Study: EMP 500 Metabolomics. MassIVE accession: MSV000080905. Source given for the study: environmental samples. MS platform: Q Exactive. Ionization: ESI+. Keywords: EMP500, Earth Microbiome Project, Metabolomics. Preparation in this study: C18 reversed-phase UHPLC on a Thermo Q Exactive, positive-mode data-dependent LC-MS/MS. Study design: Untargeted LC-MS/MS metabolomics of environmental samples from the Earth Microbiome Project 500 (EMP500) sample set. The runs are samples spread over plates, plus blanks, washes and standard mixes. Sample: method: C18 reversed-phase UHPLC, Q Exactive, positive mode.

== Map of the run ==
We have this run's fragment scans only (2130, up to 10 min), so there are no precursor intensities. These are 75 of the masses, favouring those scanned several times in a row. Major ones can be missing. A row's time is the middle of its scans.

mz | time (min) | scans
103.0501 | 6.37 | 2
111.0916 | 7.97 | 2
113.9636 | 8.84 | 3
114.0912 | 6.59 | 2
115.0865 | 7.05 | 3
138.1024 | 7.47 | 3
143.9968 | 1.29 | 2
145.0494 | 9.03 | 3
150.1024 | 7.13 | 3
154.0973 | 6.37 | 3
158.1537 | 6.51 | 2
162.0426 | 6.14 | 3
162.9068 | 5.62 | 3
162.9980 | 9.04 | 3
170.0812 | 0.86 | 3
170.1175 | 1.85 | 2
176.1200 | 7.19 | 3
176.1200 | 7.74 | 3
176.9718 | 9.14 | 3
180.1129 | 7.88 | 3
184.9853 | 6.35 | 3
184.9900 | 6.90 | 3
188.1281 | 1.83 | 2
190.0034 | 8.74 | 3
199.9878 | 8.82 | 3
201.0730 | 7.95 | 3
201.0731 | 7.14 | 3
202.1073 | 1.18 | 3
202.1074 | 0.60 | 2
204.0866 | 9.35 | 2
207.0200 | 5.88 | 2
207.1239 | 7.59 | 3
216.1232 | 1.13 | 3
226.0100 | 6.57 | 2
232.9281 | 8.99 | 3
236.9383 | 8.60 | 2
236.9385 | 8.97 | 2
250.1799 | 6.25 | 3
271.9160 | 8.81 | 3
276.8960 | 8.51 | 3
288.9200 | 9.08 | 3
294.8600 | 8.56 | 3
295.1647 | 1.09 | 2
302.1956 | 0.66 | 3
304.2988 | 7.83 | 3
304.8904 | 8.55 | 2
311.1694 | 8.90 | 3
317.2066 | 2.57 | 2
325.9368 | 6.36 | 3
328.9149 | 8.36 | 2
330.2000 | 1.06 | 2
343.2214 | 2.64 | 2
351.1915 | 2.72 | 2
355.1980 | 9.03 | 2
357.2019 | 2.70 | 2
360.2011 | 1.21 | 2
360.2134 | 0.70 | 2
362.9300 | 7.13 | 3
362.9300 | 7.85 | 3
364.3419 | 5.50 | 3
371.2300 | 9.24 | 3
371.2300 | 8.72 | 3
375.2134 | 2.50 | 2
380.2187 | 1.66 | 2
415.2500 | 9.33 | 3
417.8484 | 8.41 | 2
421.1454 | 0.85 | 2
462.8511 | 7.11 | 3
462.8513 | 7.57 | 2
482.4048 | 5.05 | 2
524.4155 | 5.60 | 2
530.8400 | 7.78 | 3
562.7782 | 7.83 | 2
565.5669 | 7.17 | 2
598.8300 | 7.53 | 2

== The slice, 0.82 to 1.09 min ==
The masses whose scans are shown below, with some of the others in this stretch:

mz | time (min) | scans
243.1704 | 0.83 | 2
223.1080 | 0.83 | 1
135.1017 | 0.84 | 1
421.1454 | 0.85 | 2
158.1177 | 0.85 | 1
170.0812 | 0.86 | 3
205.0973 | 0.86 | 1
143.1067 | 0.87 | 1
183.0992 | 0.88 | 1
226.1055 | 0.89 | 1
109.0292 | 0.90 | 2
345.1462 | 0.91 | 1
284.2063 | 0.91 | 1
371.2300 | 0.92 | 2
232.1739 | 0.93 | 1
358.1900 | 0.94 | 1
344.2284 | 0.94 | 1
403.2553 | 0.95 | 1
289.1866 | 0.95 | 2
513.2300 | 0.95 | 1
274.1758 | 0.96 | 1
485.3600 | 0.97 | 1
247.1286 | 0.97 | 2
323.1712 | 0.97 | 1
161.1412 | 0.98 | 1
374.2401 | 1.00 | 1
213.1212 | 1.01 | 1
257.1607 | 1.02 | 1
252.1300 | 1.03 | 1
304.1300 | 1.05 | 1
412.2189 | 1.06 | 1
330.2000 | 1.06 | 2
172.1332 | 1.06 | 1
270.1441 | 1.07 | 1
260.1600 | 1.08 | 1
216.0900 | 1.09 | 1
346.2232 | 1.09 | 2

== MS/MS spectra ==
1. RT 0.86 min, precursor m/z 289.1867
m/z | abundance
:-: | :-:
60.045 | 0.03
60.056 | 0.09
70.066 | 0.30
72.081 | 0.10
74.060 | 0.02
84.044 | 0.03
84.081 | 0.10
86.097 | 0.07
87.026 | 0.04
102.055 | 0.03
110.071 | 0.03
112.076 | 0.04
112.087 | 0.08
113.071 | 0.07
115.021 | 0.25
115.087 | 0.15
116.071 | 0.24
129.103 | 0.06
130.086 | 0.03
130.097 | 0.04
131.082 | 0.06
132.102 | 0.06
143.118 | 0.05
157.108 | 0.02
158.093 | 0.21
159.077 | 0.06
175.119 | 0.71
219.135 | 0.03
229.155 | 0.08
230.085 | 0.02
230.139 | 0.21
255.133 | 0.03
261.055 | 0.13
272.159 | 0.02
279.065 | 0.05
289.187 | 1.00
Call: Ion C12H25N4O4+, likely [M+H]+ of C12H24N4O4; structure open. (p = 0.96) Likely class: Carboxylic acids and derivatives.

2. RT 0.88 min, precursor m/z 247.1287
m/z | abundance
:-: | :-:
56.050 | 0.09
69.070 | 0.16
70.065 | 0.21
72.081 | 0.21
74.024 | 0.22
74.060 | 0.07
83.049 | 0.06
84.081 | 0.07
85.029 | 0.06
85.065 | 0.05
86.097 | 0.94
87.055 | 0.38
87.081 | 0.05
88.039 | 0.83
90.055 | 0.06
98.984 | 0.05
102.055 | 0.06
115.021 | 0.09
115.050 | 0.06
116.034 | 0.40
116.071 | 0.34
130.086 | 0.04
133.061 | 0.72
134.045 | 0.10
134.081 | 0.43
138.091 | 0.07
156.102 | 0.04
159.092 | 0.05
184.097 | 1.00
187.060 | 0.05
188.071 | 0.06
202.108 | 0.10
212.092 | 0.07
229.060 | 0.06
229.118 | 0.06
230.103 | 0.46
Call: Ion C10H19N2O5+, likely [M+H]+ of C10H18N2O5; structure open. (p = 0.98) Likely class: Carboxylic acids and derivatives.

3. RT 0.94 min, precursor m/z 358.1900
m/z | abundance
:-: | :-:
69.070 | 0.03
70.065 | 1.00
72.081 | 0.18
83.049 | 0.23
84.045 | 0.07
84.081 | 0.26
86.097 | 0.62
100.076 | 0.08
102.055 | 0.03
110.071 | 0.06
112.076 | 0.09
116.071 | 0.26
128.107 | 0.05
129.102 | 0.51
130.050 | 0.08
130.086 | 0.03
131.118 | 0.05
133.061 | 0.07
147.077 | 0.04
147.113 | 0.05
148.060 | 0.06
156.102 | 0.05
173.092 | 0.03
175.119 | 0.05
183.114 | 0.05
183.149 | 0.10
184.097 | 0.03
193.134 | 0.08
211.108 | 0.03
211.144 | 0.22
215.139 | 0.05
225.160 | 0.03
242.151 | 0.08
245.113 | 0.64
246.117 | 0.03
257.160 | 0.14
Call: Small ions: 129.102 C6H13N2O+, 116.071 C5H10NO2+, 86.097 C5H12N+, 84.081 C5H10N+, 70.065 C4H8N+.

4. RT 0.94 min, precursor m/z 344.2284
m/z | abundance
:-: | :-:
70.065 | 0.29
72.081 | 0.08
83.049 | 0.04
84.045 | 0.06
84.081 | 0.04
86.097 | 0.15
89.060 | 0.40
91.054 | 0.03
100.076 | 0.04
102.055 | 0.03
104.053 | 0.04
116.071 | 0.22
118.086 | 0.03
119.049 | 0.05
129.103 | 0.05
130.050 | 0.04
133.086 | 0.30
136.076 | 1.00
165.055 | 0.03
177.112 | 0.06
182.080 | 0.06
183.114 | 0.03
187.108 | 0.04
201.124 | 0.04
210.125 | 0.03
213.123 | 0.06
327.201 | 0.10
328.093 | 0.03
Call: The ion is C14H34NO8+. (p = 0.93) Likely class: Organooxygen compounds. A better scan would help confirm this.

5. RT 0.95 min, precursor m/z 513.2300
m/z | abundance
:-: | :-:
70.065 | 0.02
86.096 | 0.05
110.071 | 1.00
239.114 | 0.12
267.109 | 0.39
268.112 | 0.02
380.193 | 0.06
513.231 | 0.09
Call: Ion C21H33N6O9+, likely [M+H]+ of C21H32N6O9; structure open. (p = 0.99). Likely class: Polypeptides.
Candidates for C21H32N6O9 [M+H]+, with the chance of each: CCC(C)C(NC(=O)C(CCC(=O)O)NC(=O)C(N)Cc1cnc[nH]1)C(=O)NC(CC(=O)O)C(=O)O (in silico): 0.11; CC(C)CC(NC(=O)C(CCC(=O)O)NC(=O)C(N)Cc1cnc[nH]1)C(=O)NC(CC(=O)O)C(=O)O (in silico): 0.04; not listed: 0.85

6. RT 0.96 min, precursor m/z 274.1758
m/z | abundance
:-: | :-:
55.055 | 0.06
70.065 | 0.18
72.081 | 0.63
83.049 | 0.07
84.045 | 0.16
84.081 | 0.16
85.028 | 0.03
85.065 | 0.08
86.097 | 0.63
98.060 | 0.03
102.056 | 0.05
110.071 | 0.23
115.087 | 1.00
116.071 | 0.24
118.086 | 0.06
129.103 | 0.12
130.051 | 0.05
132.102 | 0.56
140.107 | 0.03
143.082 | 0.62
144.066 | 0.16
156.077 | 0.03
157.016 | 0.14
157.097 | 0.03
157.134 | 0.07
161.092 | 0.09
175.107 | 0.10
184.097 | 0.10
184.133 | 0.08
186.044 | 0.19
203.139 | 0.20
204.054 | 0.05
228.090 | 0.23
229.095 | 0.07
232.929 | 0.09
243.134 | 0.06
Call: Ion C12H24N3O4+, likely [M+H]+ of C12H23N3O4; structure open. (p = 0.95)

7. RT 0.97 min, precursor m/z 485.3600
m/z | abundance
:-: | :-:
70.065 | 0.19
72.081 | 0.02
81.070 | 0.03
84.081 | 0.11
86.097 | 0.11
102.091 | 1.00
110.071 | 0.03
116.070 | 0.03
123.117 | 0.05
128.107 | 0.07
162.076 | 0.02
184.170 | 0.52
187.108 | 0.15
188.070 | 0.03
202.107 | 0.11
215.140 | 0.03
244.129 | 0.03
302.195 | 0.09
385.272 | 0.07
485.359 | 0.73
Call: Tentatively CC1(C)CC(OC(=O)CCC(=O)OC2CC(C)(C)N(CCO)C(C)(C)C2)CC(C)(C)N1CCO (C26H48N2O6, [M+H]+). (p = 0.61).
Candidates for C26H48N2O6 [M+H]+, with the chance of each: CC1(C)CC(OC(=O)CCC(=O)OC2CC(C)(C)N(CCO)C(C)(C)C2)CC(C)(C)N1CCO: 0.61; CCON1C(C)(C)CC(OC(=O)CCC(=O)OC2CC(C)(C)N(OCC)C(C)(C)C2)CC1(C)C: 0.05; not listed: 0.34

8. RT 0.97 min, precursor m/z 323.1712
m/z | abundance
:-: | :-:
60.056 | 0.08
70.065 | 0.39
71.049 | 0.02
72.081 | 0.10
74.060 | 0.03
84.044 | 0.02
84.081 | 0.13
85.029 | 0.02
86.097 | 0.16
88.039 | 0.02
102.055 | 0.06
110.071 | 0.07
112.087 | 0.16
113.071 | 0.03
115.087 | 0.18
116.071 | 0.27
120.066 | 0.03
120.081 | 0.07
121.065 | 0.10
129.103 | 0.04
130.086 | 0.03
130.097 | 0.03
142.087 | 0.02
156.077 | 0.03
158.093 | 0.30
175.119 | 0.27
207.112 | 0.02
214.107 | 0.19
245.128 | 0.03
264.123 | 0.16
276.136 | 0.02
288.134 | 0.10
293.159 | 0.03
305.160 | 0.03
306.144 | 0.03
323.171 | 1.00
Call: Ion C15H23N4O4+, likely [M+H]+ of C15H22N4O4; structure open. (p = 0.94) Likely class: Carboxylic acids and derivatives.

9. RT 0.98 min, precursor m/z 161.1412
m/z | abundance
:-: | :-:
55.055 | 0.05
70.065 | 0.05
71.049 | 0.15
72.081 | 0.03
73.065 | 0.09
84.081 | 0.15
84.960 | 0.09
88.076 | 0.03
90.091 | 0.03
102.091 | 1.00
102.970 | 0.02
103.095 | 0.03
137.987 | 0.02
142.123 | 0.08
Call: Small ions: 102.091 C5H12NO+, 84.081 C5H10N+.

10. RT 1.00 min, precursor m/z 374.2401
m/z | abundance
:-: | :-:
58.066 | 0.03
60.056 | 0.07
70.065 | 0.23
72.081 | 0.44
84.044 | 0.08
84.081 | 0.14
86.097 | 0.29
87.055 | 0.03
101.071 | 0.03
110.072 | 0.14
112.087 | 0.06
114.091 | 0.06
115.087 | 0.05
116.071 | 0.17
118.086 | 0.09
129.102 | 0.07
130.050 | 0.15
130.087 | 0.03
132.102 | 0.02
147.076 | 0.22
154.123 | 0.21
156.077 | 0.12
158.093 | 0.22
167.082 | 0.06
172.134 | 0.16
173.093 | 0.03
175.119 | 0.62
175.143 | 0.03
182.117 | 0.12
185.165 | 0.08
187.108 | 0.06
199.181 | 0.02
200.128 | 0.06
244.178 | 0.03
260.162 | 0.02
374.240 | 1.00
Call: Small ions: 147.076 C5H11N2O3+, 116.071 C5H10NO2+, 86.097 C5H12N+, 72.081 C4H10N+, 70.065 C4H8N+. Ranked ion formulas (unconfirmed): C16H32N5O5+ 0.22.

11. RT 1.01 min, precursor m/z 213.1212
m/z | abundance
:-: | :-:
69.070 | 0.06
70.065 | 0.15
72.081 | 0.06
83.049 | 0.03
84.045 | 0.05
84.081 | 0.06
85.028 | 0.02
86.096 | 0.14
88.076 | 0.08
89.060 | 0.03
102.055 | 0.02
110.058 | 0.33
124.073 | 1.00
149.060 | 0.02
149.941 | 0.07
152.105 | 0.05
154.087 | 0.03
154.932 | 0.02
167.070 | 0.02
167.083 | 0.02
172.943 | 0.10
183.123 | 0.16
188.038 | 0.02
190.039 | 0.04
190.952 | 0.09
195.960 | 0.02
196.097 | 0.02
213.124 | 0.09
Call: Best ion formula, uncertain: C10H17N2O3+. Some main peaks are unassigned, so the spectrum may be mixed.

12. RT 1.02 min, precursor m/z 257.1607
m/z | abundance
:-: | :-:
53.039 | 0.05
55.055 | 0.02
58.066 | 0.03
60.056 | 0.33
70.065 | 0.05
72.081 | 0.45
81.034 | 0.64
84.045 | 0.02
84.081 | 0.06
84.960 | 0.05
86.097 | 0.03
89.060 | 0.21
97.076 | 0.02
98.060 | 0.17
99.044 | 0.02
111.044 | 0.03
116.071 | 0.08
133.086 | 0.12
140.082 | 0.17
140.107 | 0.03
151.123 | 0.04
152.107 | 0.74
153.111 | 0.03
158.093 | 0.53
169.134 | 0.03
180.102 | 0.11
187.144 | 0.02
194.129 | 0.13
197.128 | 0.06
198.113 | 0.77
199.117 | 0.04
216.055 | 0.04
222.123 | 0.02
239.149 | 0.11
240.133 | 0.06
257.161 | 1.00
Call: Ion C11H21N4O3+, likely [M+H]+ of C11H20N4O3; structure open. (p = 0.98) Likely class: Carboxylic acids and derivatives.

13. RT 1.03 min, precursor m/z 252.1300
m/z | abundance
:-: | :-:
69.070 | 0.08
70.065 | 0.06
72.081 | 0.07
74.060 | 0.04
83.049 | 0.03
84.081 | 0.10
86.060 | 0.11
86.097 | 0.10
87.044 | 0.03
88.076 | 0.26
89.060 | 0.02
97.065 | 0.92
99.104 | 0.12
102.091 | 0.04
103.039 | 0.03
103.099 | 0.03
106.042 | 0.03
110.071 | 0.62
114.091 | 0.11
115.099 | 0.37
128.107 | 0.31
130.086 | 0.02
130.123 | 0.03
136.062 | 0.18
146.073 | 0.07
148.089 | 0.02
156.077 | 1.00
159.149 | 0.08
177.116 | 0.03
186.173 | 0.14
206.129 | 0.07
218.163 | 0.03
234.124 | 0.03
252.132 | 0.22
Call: Small ions: 97.065 C6H9O+, 88.076 C4H10NO+, 86.097 C5H12N+, 86.060 C4H8NO+.

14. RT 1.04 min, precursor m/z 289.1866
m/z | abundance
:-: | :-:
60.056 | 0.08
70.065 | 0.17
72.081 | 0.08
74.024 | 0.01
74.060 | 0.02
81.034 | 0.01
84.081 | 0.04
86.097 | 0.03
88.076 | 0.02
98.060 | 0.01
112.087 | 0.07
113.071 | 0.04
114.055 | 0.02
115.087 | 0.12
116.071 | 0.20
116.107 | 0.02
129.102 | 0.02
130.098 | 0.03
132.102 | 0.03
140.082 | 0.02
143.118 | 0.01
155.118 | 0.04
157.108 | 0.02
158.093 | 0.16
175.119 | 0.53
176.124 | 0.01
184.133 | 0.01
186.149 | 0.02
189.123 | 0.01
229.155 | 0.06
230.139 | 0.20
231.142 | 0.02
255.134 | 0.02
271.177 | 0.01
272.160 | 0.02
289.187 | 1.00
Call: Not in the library, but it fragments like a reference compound (CCC(=O)NC(CCCN=C(N)N)C(=O)O) offset by +58.0419 = +C3H6O. So [M+H]+ of C12H24N4O4. Treat the relationship as a lead only.

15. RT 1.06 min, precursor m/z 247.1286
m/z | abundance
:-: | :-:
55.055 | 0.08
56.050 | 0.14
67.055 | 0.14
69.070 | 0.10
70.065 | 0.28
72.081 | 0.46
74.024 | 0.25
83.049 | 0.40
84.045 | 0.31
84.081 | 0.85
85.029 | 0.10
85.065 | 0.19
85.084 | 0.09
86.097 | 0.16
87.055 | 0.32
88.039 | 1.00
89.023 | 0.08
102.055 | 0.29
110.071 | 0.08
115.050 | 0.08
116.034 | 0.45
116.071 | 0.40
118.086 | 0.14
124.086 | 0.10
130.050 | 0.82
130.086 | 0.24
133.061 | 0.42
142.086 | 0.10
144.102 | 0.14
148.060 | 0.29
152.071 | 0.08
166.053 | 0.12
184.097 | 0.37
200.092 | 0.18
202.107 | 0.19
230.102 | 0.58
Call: Ion C10H19N2O5+, likely [M+H]+ of C10H18N2O5; structure open. (p = 0.99) Likely class: Carboxylic acids and derivatives.

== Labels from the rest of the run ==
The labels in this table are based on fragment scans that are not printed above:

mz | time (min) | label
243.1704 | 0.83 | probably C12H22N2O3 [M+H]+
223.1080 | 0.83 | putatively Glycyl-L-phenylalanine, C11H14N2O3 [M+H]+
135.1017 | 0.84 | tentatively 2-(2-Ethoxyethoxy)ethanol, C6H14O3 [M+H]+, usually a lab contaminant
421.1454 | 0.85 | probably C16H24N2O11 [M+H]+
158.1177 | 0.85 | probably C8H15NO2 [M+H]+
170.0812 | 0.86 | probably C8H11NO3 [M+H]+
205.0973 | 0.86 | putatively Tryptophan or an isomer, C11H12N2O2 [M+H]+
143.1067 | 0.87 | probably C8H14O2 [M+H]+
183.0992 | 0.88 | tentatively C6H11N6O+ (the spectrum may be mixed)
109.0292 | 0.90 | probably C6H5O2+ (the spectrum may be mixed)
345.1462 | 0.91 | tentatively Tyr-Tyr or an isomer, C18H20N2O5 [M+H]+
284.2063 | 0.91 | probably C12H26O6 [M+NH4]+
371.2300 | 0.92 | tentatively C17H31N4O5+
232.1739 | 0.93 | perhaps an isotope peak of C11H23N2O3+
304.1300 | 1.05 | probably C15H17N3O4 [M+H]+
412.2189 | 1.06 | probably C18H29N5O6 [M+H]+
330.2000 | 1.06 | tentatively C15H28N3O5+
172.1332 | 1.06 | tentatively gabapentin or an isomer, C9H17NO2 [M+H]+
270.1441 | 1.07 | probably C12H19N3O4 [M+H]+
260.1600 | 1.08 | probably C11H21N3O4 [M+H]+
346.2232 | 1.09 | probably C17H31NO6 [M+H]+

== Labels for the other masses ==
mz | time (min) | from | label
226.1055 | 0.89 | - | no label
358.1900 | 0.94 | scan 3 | no label
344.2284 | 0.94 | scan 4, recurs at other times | probably C14H34NO8+ (perhaps background, or a peak's tail)
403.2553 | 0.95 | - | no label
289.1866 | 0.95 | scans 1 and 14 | probably C12H24N4O4 [M+H]+
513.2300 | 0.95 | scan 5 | probably C21H32N6O9 [M+H]+
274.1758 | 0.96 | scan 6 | probably C12H23N3O4 [M+H]+
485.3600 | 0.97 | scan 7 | tentatively CC1(C)CC(OC(=O)CCC(=O)OC2CC(C)(C)N(CCO)C(C)(C)C2)CC(C)(C)N1CCO, C26H48N2O6 [M+H]+, usually a lab contaminant
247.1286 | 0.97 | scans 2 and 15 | probably C10H18N2O5 [M+H]+
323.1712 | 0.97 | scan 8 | probably C15H22N4O4 [M+H]+
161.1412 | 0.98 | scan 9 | no label
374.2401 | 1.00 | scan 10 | no label
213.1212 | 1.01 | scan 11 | tentatively C10H17N2O3+ (the spectrum may be mixed)
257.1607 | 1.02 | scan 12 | probably C11H20N4O3 [M+H]+
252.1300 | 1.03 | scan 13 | no label
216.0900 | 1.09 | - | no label